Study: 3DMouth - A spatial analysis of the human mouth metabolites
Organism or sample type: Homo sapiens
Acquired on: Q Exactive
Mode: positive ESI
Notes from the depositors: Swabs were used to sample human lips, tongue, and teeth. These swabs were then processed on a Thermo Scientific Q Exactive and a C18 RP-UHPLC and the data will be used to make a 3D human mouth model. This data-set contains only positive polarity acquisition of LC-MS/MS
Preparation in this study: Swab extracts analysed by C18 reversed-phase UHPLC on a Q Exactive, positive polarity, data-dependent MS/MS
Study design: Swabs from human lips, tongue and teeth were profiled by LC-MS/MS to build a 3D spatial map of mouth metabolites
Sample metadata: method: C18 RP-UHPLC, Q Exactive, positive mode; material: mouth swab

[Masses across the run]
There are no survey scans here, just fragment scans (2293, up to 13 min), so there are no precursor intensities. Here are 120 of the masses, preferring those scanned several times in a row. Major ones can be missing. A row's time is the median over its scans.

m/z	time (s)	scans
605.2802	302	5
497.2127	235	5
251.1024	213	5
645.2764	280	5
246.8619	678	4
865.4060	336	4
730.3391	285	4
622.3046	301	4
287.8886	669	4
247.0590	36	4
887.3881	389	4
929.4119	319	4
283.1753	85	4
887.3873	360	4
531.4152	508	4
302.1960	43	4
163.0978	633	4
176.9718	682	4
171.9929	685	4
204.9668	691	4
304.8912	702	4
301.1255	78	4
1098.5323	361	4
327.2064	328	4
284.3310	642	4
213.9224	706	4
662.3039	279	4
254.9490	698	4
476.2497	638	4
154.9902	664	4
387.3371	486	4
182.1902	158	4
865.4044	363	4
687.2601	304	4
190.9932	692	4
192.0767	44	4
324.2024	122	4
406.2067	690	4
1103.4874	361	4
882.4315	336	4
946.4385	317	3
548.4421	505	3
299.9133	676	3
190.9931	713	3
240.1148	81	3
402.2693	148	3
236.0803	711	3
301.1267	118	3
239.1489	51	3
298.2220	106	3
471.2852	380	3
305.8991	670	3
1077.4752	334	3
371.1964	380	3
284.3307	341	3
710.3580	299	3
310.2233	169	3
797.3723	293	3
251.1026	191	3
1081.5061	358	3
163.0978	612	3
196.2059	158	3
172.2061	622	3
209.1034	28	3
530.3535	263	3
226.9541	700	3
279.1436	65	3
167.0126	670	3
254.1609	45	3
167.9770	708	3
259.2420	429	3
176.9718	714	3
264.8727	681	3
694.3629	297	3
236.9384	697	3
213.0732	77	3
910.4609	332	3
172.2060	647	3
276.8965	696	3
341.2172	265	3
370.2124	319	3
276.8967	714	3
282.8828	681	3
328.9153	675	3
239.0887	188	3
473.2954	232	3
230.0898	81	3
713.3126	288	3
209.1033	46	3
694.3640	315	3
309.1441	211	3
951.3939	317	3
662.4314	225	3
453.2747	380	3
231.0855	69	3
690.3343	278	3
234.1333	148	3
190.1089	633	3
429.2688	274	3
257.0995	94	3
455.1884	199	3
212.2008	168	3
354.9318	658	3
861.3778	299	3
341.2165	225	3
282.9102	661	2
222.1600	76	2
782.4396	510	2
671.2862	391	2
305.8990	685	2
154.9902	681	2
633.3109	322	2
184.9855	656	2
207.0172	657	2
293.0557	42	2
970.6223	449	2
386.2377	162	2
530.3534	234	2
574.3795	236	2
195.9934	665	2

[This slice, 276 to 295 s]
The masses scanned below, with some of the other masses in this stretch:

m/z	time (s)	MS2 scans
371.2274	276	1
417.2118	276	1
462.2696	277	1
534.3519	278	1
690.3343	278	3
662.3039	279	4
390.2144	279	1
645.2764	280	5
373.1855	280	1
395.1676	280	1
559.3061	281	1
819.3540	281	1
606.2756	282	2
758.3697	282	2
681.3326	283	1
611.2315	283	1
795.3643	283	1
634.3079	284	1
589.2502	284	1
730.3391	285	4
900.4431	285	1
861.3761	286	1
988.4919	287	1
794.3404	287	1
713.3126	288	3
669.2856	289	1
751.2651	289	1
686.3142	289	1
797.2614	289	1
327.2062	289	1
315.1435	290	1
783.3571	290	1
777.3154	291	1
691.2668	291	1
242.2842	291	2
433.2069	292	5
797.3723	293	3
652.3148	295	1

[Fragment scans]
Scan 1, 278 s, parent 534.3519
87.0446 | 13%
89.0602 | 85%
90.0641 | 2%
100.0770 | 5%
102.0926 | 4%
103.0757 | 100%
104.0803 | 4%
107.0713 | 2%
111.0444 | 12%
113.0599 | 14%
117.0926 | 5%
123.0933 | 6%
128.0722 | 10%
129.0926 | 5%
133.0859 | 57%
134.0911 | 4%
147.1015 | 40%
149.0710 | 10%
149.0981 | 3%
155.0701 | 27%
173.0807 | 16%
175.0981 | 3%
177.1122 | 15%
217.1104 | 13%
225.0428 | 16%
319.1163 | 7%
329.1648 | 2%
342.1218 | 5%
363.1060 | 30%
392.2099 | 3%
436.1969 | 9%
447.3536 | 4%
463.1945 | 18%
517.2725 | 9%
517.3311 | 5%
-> [M+NH4]+ of C23H48O12, probably COCCOCCOCCOCCOCCOCCOCCOCCOCCOCCOCCO.
Possible structures for C23H48O12 [M+NH4]+ (probability): COCCOCCOCCOCCOCCOCCOCCOCCOCCOCCOCCO 73%; not listed 27%
Peaks: 87.0446 C4H7O2+; 89.0602 C4H9O2+; 103.0757 C5H11O2+ (piece *CCOCCOC); 111.0444 C6H7O2+; 113.0599 C6H9O2+; 117.0926 C6H13O2+; 129.0926 C7H13O2+; 147.1015 C7H15O3+ (piece *CCOCCOCCOC); 173.0807 C8H13O4+; 177.1122 C8H17O4+

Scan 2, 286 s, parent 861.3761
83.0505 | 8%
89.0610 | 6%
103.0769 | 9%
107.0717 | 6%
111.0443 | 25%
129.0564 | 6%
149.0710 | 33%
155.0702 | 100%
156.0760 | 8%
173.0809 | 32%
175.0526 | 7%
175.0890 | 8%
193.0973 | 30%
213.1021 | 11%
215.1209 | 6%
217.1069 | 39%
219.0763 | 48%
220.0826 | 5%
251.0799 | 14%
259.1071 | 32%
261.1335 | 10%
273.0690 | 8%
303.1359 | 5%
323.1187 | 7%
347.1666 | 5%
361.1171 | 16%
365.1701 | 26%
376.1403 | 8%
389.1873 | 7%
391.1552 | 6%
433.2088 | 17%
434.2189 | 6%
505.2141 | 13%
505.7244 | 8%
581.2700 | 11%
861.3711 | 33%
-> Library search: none. No formula scored well. Small ions: 103.0769 C5H11O2+, 89.0610 C4H9O2+.

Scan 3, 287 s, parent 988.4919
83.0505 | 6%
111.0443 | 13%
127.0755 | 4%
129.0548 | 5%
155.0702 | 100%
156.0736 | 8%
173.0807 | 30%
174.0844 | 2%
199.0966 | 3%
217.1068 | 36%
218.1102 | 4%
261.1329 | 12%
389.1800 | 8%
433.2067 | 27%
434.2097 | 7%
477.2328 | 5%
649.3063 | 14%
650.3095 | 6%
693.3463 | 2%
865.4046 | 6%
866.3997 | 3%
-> C44H78NO23+; most likely C44H74O23 as [M+NH4]+. No structure assigned.
Peaks: 83.0505 C5H7O+; 111.0443 C6H7O2+; 129.0548 C6H9O3+; 173.0807 C8H13O4+; 217.1068 C10H17O5+; 261.1329 C12H21O6+; 389.1800 C18H29O9+; 433.2067 C20H33O10+; 649.3063 C30H49O15+

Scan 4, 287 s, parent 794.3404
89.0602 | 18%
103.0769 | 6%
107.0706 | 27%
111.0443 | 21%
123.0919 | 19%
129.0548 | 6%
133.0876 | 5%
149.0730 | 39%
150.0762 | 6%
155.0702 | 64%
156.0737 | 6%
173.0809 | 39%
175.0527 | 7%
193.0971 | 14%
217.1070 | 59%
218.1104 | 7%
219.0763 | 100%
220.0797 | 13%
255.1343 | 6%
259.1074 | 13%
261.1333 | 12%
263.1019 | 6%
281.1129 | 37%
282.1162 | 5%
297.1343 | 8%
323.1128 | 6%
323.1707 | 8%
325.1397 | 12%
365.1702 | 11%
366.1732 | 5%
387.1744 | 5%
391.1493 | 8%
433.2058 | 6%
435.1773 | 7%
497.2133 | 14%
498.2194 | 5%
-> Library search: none. No formula scored well. Small ions: 107.0706 C4H11O3+, 103.0769 C5H11O2+, 89.0602 C4H9O2+. Possible markers: 89.0602 (polyethylene glycol unit).

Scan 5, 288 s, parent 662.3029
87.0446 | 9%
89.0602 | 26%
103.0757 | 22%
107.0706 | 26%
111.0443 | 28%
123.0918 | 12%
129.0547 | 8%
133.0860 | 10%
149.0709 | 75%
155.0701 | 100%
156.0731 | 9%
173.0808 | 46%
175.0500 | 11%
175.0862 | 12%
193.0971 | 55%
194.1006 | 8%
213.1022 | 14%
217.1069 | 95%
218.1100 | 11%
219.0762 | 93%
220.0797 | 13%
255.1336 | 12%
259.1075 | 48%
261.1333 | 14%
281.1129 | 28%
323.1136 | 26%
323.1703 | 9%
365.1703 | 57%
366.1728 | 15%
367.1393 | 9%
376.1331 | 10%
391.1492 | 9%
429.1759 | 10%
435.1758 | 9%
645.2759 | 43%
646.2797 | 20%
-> Best ion formula, uncertain: C31H44N5O11+.
Peaks: 87.0446 C4H7O2+; 89.0602 C4H9O2+; 103.0757 C5H11O2+; 107.0706 C4H11O3+; 111.0443 C6H7O2+; 123.0918 C7H11N2+; 129.0547 C6H9O3+; 149.0709 C8H9N2O+; 175.0500 C9H7N2O2+; 193.0971 C10H13N2O2+; 213.1022 C13H13N2O+; 219.0762 C11H11N2O3+; 255.1336 C12H19N2O4+; 259.1075 C14H15N2O3+; 281.1129 C13H17N2O5+; 645.2759 C31H41N4O11+ loss of NH3

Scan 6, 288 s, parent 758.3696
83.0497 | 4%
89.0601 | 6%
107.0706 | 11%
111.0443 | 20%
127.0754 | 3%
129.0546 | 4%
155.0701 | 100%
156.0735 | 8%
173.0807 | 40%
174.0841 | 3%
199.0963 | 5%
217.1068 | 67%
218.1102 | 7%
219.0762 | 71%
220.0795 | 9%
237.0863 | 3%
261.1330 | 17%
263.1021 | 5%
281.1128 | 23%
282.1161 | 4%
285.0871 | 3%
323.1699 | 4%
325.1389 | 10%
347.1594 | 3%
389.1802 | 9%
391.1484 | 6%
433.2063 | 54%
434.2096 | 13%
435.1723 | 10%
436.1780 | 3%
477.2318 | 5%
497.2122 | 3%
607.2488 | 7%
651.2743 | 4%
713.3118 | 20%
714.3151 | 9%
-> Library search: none. No formula scored well. Precursor loses C2H7N to 713.3118. Small ions: 107.0706 C4H11O3+, 89.0601 C4H9O2+.

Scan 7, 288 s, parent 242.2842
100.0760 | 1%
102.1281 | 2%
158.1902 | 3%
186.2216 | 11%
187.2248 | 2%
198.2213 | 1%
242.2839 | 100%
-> Best ion formula, uncertain: C16H36N+. Likely class: Organonitrogen compounds.
Peaks: 102.1281 C6H16N+; 158.1902 C10H24N+ loss of C6H12; 186.2216 C12H28N+ loss of C4H8; 198.2213 C13H28N+ loss of C3H8; 242.2839 C16H36N+ precursor

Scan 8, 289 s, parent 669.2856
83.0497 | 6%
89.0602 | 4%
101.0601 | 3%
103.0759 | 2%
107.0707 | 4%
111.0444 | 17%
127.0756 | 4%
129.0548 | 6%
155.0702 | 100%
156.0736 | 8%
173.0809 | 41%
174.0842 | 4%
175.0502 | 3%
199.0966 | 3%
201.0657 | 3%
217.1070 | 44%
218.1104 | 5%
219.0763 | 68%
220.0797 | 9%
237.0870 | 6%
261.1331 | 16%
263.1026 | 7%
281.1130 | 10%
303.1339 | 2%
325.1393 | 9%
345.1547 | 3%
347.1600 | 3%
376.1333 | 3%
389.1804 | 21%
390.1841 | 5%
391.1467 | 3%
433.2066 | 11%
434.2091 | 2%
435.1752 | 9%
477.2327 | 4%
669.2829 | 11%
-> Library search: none. No formula scored well.

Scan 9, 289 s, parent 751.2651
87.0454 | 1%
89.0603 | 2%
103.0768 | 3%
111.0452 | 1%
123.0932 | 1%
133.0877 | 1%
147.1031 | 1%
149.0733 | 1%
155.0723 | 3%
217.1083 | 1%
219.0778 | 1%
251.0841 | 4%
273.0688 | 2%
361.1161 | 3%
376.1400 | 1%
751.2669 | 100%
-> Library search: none. Formula candidates: C25H52O23P+, score 0.09. Small ions: 123.0932 C7H11N2+, 103.0768 C5H11O2+, 89.0603 C4H9O2+, 87.0454 C4H7O2+. Possible markers: 89.0603 (polyethylene glycol unit).

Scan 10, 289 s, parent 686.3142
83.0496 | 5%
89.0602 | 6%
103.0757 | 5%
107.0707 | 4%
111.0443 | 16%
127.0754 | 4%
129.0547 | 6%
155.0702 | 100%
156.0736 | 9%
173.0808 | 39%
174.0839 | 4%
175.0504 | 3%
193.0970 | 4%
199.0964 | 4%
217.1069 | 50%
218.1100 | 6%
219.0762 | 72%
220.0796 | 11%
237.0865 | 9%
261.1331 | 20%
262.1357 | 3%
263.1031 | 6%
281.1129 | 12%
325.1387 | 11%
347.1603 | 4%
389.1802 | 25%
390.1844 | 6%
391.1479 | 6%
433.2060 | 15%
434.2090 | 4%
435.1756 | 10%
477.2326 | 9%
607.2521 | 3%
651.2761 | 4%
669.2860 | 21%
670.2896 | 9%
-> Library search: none. No formula scored well. Precursor loses NH3 to 669.2860. Small ions: 89.0602 C4H9O2+.

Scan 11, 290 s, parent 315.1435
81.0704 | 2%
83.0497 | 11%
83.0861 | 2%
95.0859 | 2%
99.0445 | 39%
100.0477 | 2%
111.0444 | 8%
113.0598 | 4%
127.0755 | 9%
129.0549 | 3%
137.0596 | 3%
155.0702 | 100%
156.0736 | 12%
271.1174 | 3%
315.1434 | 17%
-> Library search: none. Formula candidates: C15H23O7+, score 0.42.

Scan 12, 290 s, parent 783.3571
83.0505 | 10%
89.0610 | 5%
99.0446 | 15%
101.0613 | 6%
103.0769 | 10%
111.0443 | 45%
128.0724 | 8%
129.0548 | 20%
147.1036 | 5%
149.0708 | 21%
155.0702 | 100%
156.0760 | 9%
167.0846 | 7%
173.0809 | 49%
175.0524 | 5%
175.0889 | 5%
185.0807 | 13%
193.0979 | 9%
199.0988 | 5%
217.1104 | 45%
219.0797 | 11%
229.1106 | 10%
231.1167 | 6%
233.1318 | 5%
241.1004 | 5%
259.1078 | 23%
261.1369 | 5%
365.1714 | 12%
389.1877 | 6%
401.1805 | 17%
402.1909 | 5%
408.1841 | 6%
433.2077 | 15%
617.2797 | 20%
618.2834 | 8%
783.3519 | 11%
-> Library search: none. No formula scored well. Small ions: 128.0724 C6H10NO2+, 103.0769 C5H11O2+, 101.0613 C5H9O2+, 83.0505 C5H7O+.

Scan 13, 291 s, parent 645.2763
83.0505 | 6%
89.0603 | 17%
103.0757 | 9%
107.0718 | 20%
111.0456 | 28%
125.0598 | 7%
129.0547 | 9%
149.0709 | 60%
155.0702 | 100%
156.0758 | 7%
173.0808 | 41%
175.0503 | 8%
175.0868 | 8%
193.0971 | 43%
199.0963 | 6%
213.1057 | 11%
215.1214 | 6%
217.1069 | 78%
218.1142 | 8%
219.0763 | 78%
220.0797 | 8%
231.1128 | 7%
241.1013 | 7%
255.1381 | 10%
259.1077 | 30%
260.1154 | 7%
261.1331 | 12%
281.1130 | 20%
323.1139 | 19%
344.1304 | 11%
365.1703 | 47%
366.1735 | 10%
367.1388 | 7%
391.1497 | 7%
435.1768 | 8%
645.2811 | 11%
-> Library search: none. No formula scored well. Small ions: 111.0456 C6H7O2+, 89.0603 C4H9O2+, 83.0505 C5H7O+. Possible markers: 89.0603 (polyethylene glycol unit).

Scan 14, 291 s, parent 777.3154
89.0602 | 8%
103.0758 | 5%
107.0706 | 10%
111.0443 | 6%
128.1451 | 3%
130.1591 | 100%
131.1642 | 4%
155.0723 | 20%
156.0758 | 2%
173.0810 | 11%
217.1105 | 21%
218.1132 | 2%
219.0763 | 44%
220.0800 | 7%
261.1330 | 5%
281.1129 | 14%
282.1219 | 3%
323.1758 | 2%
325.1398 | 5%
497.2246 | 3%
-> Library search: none. No formula scored well. Small ions: 130.1591 C8H20N+, 107.0706 C4H11O3+, 89.0602 C4H9O2+.

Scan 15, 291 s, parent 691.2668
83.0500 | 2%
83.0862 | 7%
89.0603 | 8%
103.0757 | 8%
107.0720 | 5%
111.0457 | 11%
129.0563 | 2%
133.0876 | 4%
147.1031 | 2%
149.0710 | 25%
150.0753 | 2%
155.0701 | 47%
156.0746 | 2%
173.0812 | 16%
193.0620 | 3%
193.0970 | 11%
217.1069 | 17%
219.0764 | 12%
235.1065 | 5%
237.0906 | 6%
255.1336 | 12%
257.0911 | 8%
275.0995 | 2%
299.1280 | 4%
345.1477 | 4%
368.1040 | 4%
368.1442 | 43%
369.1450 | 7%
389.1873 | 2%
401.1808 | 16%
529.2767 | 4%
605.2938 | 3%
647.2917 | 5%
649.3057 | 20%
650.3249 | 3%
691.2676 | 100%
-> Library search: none. Formula candidates: C38H40N2NaO9+, score 0.09. Small ions: 111.0457 C6H7O2+, 89.0603 C4H9O2+, 83.0862 C6H11+. Possible markers: 89.0603 (polyethylene glycol unit).

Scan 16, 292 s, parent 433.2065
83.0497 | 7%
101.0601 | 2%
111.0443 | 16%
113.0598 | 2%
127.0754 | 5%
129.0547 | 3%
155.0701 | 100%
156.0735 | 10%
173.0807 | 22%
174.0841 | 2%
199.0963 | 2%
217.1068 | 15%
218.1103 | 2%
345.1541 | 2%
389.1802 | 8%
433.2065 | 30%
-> Tentatively 1,4,7,14,17,20-hexaoxacyclohexacosane-8,13,21,26-tetrone, O=C1CCCCC(=O)OCCOCCOC(=O)CCCCC(=O)OCCOCCO1 (C20H32O10, [M+H]+). Likely class: Carboxylic acids and derivatives.
Possible structures for C20H32O10 [M+H]+ (probability): 1,4,7,14,17,20-hexaoxacyclohexacosane-8,13,21,26-tetrone, O=C1CCCCC(=O)OCCOCCOC(=O)CCCCC(=O)OCCOCCO1 67%; not listed 33%
Peaks: 83.0497 C5H7O+; 111.0443 C6H7O2+; 127.0754 C7H11O2+; 173.0807 C8H13O4+; 217.1068 C10H17O5+; 389.1802 C18H29O9+ loss of C2H4O; 433.2065 C20H33O10+ precursor

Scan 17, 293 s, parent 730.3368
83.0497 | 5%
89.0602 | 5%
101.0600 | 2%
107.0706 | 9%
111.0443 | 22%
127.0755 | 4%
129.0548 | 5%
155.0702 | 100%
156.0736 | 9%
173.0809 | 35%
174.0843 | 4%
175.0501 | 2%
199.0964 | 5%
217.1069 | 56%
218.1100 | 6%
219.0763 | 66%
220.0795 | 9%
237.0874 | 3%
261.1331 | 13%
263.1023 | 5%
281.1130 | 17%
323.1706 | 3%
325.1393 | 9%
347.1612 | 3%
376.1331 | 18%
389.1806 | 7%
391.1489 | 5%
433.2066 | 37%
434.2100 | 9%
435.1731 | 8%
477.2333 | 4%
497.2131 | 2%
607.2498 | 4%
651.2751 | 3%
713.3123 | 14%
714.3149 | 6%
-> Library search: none. No formula scored well. Precursor loses NH3 to 713.3123. Small ions: 107.0706 C4H11O3+, 89.0602 C4H9O2+.

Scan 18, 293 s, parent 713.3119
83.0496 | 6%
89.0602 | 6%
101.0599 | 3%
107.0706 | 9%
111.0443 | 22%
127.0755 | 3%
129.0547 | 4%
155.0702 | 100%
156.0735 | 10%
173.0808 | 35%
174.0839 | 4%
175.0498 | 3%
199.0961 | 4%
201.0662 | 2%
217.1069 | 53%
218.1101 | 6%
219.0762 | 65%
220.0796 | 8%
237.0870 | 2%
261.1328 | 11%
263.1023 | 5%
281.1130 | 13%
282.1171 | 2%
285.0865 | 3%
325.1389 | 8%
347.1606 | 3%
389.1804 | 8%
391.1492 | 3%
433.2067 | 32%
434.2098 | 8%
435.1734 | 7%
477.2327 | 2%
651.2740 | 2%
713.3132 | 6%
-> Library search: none. No formula scored well. Small ions: 107.0706 C4H11O3+, 89.0602 C4H9O2+.

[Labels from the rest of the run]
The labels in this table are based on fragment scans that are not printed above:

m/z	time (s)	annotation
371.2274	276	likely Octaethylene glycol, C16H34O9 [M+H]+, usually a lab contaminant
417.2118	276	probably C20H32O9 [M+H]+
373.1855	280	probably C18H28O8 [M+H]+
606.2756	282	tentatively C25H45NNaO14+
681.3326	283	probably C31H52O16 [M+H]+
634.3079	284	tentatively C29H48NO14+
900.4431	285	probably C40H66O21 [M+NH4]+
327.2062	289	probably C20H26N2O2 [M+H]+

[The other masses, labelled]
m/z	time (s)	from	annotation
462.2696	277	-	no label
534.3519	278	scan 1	likely COCCOCCOCCOCCOCCOCCOCCOCCOCCOCCOCCO, C23H48O12 [M+NH4]+, usually a lab contaminant
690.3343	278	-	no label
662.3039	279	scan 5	tentatively C31H44N5O11+
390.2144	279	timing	probably [M+NH4]+ of the molecule that gives 373.1855 (C18H28O8)
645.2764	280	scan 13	no label
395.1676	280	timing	probably [M+Na]+ of the molecule that gives 373.1855 (C18H28O8)
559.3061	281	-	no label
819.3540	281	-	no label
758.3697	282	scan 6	no label
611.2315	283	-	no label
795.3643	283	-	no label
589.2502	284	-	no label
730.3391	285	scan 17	no label
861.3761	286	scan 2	no label
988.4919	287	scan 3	probably C44H74O23 [M+NH4]+
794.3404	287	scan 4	no label
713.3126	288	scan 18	no label
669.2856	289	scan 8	no label
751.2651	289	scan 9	no label
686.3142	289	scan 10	no label
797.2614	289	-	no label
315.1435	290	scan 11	no label
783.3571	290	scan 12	no label
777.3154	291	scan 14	no label
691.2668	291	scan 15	no label
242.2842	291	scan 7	tentatively C16H36N+
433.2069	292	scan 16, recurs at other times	tentatively 1,4,7,14,17,20-hexaoxacyclohexacosane-8,13,21,26-tetrone, C20H32O10 [M+H]+, usually a lab contaminant (perhaps background, or a peak's tail)
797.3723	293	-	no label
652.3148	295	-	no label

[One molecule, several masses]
- At 280 s, 3 masses probably come from one molecule, C18H28O8: 373.1855 [M+H]+, 395.1676 [M+Na]+ and 390.2144 [M+NH4]+.